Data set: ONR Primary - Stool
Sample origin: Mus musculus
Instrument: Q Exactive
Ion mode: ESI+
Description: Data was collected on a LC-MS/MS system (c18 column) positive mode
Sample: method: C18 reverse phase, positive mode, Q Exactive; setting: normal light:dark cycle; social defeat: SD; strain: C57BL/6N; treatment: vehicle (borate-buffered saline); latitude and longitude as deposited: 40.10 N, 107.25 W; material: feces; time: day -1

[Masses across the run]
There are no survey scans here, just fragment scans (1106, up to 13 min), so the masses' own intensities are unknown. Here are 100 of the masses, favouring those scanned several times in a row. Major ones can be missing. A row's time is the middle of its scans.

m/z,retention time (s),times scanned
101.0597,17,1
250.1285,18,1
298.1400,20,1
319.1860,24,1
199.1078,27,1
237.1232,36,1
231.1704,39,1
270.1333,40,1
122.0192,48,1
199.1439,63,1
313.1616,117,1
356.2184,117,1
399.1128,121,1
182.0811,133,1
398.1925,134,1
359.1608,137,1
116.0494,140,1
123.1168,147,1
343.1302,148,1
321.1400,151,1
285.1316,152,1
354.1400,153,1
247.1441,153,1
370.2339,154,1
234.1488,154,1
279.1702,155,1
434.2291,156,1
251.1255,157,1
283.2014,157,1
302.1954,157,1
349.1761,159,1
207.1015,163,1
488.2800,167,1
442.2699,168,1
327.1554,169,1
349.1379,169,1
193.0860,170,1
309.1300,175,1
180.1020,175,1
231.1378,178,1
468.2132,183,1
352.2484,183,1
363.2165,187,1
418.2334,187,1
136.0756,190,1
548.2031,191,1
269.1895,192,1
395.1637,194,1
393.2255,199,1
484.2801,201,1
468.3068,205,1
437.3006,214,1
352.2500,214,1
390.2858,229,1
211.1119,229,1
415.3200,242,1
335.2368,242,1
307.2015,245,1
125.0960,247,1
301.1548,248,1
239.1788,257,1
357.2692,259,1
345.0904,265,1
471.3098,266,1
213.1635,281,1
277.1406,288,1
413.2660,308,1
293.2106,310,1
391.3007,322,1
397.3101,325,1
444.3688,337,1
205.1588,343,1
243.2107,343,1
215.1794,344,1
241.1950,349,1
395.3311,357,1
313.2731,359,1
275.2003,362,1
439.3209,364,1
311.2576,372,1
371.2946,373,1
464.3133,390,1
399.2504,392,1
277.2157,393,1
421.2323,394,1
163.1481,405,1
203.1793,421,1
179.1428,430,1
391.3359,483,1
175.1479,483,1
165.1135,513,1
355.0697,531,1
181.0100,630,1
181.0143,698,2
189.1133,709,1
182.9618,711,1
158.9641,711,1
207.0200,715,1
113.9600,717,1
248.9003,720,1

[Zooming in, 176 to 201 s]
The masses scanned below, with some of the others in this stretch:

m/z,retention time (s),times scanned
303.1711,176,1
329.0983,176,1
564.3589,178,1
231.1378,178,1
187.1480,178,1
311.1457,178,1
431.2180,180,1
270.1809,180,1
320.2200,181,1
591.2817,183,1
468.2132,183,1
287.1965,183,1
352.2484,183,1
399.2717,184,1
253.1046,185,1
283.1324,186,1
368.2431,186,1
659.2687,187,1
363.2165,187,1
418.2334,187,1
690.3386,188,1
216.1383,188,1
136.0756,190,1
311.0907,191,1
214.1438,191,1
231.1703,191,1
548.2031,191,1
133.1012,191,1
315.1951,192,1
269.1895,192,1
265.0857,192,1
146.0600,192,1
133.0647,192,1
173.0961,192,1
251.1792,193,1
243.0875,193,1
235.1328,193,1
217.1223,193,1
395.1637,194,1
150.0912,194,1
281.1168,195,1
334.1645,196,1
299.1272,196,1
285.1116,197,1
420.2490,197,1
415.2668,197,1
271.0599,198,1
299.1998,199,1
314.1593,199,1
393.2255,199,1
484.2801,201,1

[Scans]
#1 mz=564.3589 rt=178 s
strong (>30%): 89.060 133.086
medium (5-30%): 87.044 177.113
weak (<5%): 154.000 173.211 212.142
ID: [M+NH4]+ of C24H50O13: dodecaethylene glycol, OCCOCCOCCOCCOCCOCCOCCOCCOCCOCCOCCOCCO. Likely class: Organooxygen compounds.
Possible structures for C24H50O13 [M+NH4]+ (probability):
  dodecaethylene glycol, OCCOCCOCCOCCOCCOCCOCCOCCOCCOCCOCCOCCO 0.96
  other 0.04
Annotated peaks:
  87.044 = C4H7O2+
  89.060 = C4H9O2+ from *CCOCCO
  133.086 = C6H13O3+ from *CCOCCOCCO
  177.113 = C8H17O4+ from *CCOCCOCCOCCO

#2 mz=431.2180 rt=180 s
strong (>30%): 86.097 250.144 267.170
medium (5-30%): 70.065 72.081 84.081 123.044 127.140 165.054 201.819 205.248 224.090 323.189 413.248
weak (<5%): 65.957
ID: Ion C23H31N2O6+, likely [M+H]+ of C23H30N2O6; structure open. Likely class: Phenols.
Possible structures for C23H30N2O6 [M+H]+ (probability):
  O=C(CCc1ccc(O)c(O)c1)NCCCCCNC(=O)CCc1ccc(O)c(O)c1 (in silico) 0.20
  other 0.80
Annotated peaks:
  70.065 = C4H8N+
  72.081 = C4H10N+
  84.081 = C5H10N+
  86.097 = C5H12N+
  123.044 = C7H7O2+
  165.054 = C9H9O3+
  250.144 = C14H20NO3+
  267.170 = C14H23N2O3+

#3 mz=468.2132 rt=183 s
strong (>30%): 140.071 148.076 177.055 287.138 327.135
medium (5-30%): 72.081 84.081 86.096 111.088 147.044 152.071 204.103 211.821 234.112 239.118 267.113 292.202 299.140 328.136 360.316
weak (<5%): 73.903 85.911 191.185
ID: Fragments with one fitting formula: 152.071 C8H10NO2+, 140.071 C7H10NO2+, 86.096 C5H12N+, 84.081 C5H10N+, 72.081 C4H10N+. Ranked ion formulas (unconfirmed): C25H30N3O6+ 0.29.

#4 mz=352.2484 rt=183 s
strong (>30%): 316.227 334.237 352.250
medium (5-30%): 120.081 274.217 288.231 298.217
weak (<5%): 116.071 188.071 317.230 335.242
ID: Ion C20H34NO4+, likely [M+H]+ of C20H33NO4; structure open.
Annotated peaks:
  120.081 = C8H10N+
  274.217 = C18H28NO+ loss of C2H6O3
  288.231 = C19H30NO+ loss of CH2O2 + H2O
  298.217 = C20H28NO+ loss of 3 H2O
  316.227 = C20H30NO2+ loss of 2 H2O
  334.237 = C20H32NO3+ loss of H2O
  352.250 = precursor

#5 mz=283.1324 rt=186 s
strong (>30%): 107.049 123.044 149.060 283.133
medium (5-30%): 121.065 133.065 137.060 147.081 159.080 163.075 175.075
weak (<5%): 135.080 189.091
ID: The ion is C18H19O3+.
Annotated peaks:
  107.049 = C7H7O+
  121.065 = C8H9O+
  123.044 = C7H7O2+
  133.065 = C9H9O+
  137.060 = C8H9O2+
  147.081 = C10H11O+
  149.060 = C9H9O2+
  159.080 = C11H11O+
  163.075 = C10H11O2+
  175.075 = C11H11O2+
  283.133 = precursor

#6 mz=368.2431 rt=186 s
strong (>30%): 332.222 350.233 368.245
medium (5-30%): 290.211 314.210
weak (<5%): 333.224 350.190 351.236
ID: Ion C20H34NO5+, likely [M+H]+ of C20H33NO5; structure open.
Possible structures for C20H33NO5 [M+H]+ (probability):
  CC1C(O)C=CC2CC(C(O)CCCCCCC(O)CC(=O)O)C=CN21 (in silico) 0.12
  other 0.88
Annotated peaks:
  290.211 = C18H28NO2+ loss of C2H6O3
  332.222 = C20H30NO3+ loss of 2 H2O
  350.233 = C20H32NO4+ loss of H2O
  368.245 = precursor

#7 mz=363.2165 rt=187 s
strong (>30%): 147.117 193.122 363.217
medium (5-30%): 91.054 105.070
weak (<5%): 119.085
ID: Ion C21H31O5+, likely [M+H]+ of C21H30O5; structure open.
Annotated peaks:
  91.054 = C7H7+
  105.070 = C8H9+
  147.117 = C11H15+
  193.122 = C12H17O2+
  363.217 = precursor

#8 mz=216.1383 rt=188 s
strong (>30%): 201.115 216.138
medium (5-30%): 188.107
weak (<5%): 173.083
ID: The ion is C14H18NO+.
Annotated peaks:
  188.107 = C12H14NO+ loss of C2H4
  201.115 = C13H15NO+•
  216.138 = precursor

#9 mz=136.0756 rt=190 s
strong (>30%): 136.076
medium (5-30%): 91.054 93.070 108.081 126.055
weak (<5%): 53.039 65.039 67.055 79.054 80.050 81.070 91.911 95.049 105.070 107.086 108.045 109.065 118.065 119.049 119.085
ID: The ion is C8H10NO+.
Annotated peaks:
  53.039 = C4H5+ loss of C4H5NO
  67.055 = C5H7+ loss of C3H3NO
  79.054 = C6H7+ loss of C2H3NO
  81.070 = C6H9+ loss of C2HNO
  91.054 = C7H7+ loss of CH3NO
  93.070 = C7H9+ loss of HNCO
  95.049 = C6H7O+ loss of C2H3N
  108.081 = C7H10N+ loss of CO
  118.065 = C8H8N+ loss of H2O
  119.049 = C8H7O+ loss of NH3
  136.076 = precursor

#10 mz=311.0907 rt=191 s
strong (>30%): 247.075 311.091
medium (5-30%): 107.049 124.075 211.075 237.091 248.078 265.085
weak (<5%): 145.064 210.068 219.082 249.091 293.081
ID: Ion C18H15O5+, likely [M+H]+ of C18H14O5; structure open.
Annotated peaks:
  107.049 = C7H7O+
  145.064 = C10H9O+
  211.075 = C14H11O2+
  237.091 = C16H13O2+ loss of C2H2O3
  247.075 = C17H11O2+ loss of CH2O2 + H2O
  249.091 = C17H13O2+ loss of CH2O3
  265.085 = C17H13O3+ loss of CH2O2
  293.081 = C18H13O4+ loss of H2O
  311.091 = precursor

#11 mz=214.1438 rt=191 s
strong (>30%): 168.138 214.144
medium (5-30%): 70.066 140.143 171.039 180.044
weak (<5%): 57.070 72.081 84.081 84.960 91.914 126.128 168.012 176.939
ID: The ion is C11H20NO3+. Likely class: Carboxylic acids and derivatives.
Annotated peaks:
  57.070 = C4H9+
  70.066 = C4H8N+
  72.081 = C4H10N+
  84.081 = C5H10N+
  126.128 = C8H16N+ loss of C3H4O3
  140.143 = C9H18N+ loss of C2H2O3
  168.138 = C10H18NO+ loss of CH2O2
  214.144 = precursor

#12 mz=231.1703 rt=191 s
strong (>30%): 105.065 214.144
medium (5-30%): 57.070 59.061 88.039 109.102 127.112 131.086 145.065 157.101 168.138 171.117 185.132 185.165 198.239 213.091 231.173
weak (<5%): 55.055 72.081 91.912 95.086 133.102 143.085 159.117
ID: Ion C11H23N2O3+, likely [M+H]+ of C11H22N2O3; structure open. Likely class: Carboxylic acids and derivatives.
Possible structures for C11H22N2O3 [M+H]+ (probability):
  2-amino-3-(octanoylamino)propanoic acid, CCCCCCCC(=O)NCC(N)C(=O)O 0.38
  CCCCCCCC(=O)NC(CN)C(=O)O (in silico) 0.09
  other 0.53
Annotated peaks:
  57.070 = C4H9+
  59.061 = C2H7N2+
  72.081 = C4H10N+
  88.039 = C3H6NO2+
  95.086 = C7H11+
  105.065 = C3H9N2O2+
  109.102 = C8H13+
  127.112 = C8H15O+
  131.086 = C10H11+
  133.102 = C10H13+
  168.138 = C10H18NO+ loss of CH5NO2
  185.165 = C10H21N2O+ loss of CH2O2
  214.144 = C11H20NO3+ loss of NH3
  231.173 = precursor

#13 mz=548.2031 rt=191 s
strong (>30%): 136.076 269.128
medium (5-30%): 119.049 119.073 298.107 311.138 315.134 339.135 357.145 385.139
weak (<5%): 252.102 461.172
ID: Ion C29H30N3O8+, likely [M+H]+ of C29H29N3O8; structure open. Likely class: Carboxylic acids and derivatives.
Possible structures for C29H29N3O8 [M+H]+ (probability):
  CC(=O)NC1Cc2ccc(cc2)Oc2cc(ccc2O)CC(C(=O)O)N=C(O)C(Cc2ccc(O)cc2)N=C1O 0.18
  CC(=O)NC1Cc2cccc(c2)Oc2cc(ccc2O)CC(C(=O)O)NC(=O)C(Cc2ccc(O)cc2)NC1=O 0.15
  other 0.67
Annotated peaks:
  119.049 = C8H7O+
  136.076 = C8H10NO+
  269.128 = C16H17N2O2+
  298.107 = C17H16NO4+
  311.138 = C18H19N2O3+
  315.134 = C17H19N2O4+
  339.135 = C19H19N2O4+
  357.145 = C19H21N2O5+
  385.139 = C20H21N2O6+
  461.172 = C26H25N2O6+ loss of C3H5NO2

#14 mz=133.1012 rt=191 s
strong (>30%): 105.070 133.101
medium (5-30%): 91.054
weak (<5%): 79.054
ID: The ion is C10H13+.
Annotated peaks:
  79.054 = C6H7+ loss of C4H6
  91.054 = C7H7+ loss of C3H6
  105.070 = C8H9+ loss of C2H4
  133.101 = precursor

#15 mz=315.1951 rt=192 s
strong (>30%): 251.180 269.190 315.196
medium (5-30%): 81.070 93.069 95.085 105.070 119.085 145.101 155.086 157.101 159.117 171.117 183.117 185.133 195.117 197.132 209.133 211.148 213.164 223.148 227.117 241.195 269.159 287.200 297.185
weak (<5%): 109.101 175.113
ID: The ion is C20H27O3+. Likely class: Prenol lipids.
Annotated peaks:
  81.070 = C6H9+
  93.069 = C7H9+
  95.085 = C7H11+
  105.070 = C8H9+
  109.101 = C8H13+
  119.085 = C9H11+
  145.101 = C11H13+
  155.086 = C12H11+
  157.101 = C12H13+
  159.117 = C12H15+
  171.117 = C13H15+
  175.113 = C12H15O+
  183.117 = C14H15+
  185.133 = C14H17+
  195.117 = C15H15+
  197.132 = C15H17+
  209.133 = C16H17+
  211.148 = C16H19+
  213.164 = C16H21+
  223.148 = C17H19+ loss of C3H8O3
  241.195 = C18H25+ loss of C2H2O3
  251.180 = C19H23+ loss of CH2O2 + H2O
  269.190 = C19H25O+ loss of CH2O2
  287.200 = C19H27O2+ loss of CO
  297.185 = C20H25O2+ loss of H2O
  315.196 = precursor

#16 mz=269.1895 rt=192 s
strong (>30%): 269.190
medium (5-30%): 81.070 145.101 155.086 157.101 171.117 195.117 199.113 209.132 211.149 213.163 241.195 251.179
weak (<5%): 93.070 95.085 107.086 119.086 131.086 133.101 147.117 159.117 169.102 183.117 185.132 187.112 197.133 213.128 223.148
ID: The ion is C19H25O+.
Annotated peaks:
  81.070 = C6H9+
  93.070 = C7H9+
  95.085 = C7H11+
  107.086 = C8H11+
  119.086 = C9H11+
  131.086 = C10H11+
  133.101 = C10H13+
  145.101 = C11H13+
  147.117 = C11H15+
  155.086 = C12H11+
  157.101 = C12H13+
  159.117 = C12H15+
  169.102 = C13H13+
  171.117 = C13H15+ loss of C6H10O
  183.117 = C14H15+ loss of C5H10O
  185.132 = C14H17+ loss of C5H8O
  187.112 = C13H15O+ loss of C6H10
  195.117 = C15H15+ loss of C4H10O
  197.133 = C15H17+ loss of C4H8O
  199.113 = C14H15O+ loss of C5H10
  209.132 = C16H17+ loss of C3H8O
  211.149 = C16H19+ loss of C3H6O
  213.128 = C15H17O+ loss of C4H8
  213.163 = C16H21+ loss of C3H4O
  223.148 = C17H19+ loss of C2H6O
  241.195 = C18H25+ loss of CO
  251.179 = C19H23+ loss of H2O
  269.190 = precursor

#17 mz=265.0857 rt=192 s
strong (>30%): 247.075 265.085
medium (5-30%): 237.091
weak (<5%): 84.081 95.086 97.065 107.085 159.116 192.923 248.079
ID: Ion C17H13O3+, likely [M+H]+ of C17H12O3; structure open.
Annotated peaks:
  237.091 = C16H13O2+ loss of CO
  247.075 = C17H11O2+ loss of H2O
  265.085 = precursor

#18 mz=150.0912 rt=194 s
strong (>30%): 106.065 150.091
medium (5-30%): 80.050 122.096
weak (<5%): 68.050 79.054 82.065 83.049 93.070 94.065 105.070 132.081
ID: The ion is C9H12NO+.
Annotated peaks:
  79.054 = C6H7+ loss of C3H5NO
  80.050 = C5H6N+ loss of C4H6O
  82.065 = C5H8N+ loss of C4H4O
  83.049 = C5H7O+ loss of C4H5N
  93.070 = C7H9+ loss of C2H3NO
  94.065 = C6H8N+ loss of C3H4O
  105.070 = C8H9+ loss of CH3NO
  106.065 = C7H8N+ loss of C2H4O
  122.096 = C8H12N+ loss of CO
  132.081 = C9H10N+ loss of H2O
  150.091 = precursor

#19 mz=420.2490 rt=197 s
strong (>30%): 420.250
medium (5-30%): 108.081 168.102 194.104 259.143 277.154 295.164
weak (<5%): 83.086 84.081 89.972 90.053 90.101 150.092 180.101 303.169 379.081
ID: Ranked ion formulas (unconfirmed): C22H34N3O5+ 0.52. If right, neutral C22H33N3O5, [M+H]+. Assuming C22H34N3O5+: peaks explained: 303.169 C17H23N2O3+, 295.164 C15H23N2O4+, 277.154 C15H21N2O3+, 259.143 C15H19N2O2+, 180.101 C10H14NO2+, 168.102 C9H14NO2+, 150.092 C9H12NO+, 108.081 C7H10N+, 84.081 C5H10N+, 83.086 C6H11+.

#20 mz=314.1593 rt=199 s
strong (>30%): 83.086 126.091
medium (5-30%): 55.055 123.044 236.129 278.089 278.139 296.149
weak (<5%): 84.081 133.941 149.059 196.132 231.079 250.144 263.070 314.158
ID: The ion is C15H24NO6+. Likely class: Carboxylic acids and derivatives.
Annotated peaks:
  55.055 = C4H7+
  83.086 = C6H11+
  123.044 = C7H7O2+
  126.091 = C7H12NO+
  236.129 = C13H18NO3+ loss of C2H6O3
  278.139 = C15H20NO4+ loss of 2 H2O
  296.149 = C15H22NO5+ loss of H2O
  314.158 = precursor

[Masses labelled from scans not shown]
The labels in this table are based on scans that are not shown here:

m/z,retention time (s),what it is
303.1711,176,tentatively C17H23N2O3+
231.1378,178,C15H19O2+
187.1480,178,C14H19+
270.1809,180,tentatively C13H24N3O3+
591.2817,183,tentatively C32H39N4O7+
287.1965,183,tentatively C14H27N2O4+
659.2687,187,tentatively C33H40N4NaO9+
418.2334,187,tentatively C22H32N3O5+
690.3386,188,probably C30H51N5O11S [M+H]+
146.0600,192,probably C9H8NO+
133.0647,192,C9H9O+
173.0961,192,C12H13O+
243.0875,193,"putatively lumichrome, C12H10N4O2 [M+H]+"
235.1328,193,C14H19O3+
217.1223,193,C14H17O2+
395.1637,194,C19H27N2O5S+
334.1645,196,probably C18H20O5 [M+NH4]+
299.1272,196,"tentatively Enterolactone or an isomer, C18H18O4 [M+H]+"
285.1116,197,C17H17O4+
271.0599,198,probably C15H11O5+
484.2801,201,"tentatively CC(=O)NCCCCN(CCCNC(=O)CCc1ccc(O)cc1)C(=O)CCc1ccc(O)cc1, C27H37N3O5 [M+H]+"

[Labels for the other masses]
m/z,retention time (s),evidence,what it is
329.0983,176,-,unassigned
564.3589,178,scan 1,"dodecaethylene glycol, C24H50O13 [M+NH4]+, usually a lab contaminant"
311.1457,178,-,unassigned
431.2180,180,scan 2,probably C23H30N2O6 [M+H]+
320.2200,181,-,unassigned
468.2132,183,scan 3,unassigned
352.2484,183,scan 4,probably C20H33NO4 [M+H]+
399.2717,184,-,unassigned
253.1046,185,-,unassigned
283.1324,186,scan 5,C18H19O3+
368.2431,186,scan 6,probably C20H33NO5 [M+H]+
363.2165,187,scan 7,probably C21H30O5 [M+H]+
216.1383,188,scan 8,C14H18NO+
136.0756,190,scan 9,C8H10NO+
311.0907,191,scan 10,probably C18H14O5 [M+H]+
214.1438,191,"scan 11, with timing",probably [M+H-NH3]+ of the molecule that gives 231.1703 (C11H22N2O3)
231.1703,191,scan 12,probably C11H22N2O3 [M+H]+
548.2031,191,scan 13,probably C29H29N3O8 [M+H]+
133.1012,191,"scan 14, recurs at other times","C10H13+ (perhaps background, or a peak's tail)"
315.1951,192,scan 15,C20H27O3+
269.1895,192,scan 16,C19H25O+
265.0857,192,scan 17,probably C17H12O3 [M+H]+
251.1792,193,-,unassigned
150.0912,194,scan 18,C9H12NO+
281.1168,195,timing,probably [M+H-H2O]+ of the molecule that gives 299.1272 (tentatively Enterolactone or an isomer)
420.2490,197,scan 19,unassigned
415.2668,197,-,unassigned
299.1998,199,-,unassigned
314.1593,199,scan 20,C15H24NO6+
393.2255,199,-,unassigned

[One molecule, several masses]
- At 191 s, 2 masses probably come from one molecule, C11H22N2O3: 231.1703 [M+H]+ and 214.1438 [M+H-NH3]+.
- At 196 s, 2 masses probably come from one molecule, tentatively Enterolactone or an isomer (C18H18O4): 299.1272 [M+H]+ and 281.1168 [M+H-H2O]+.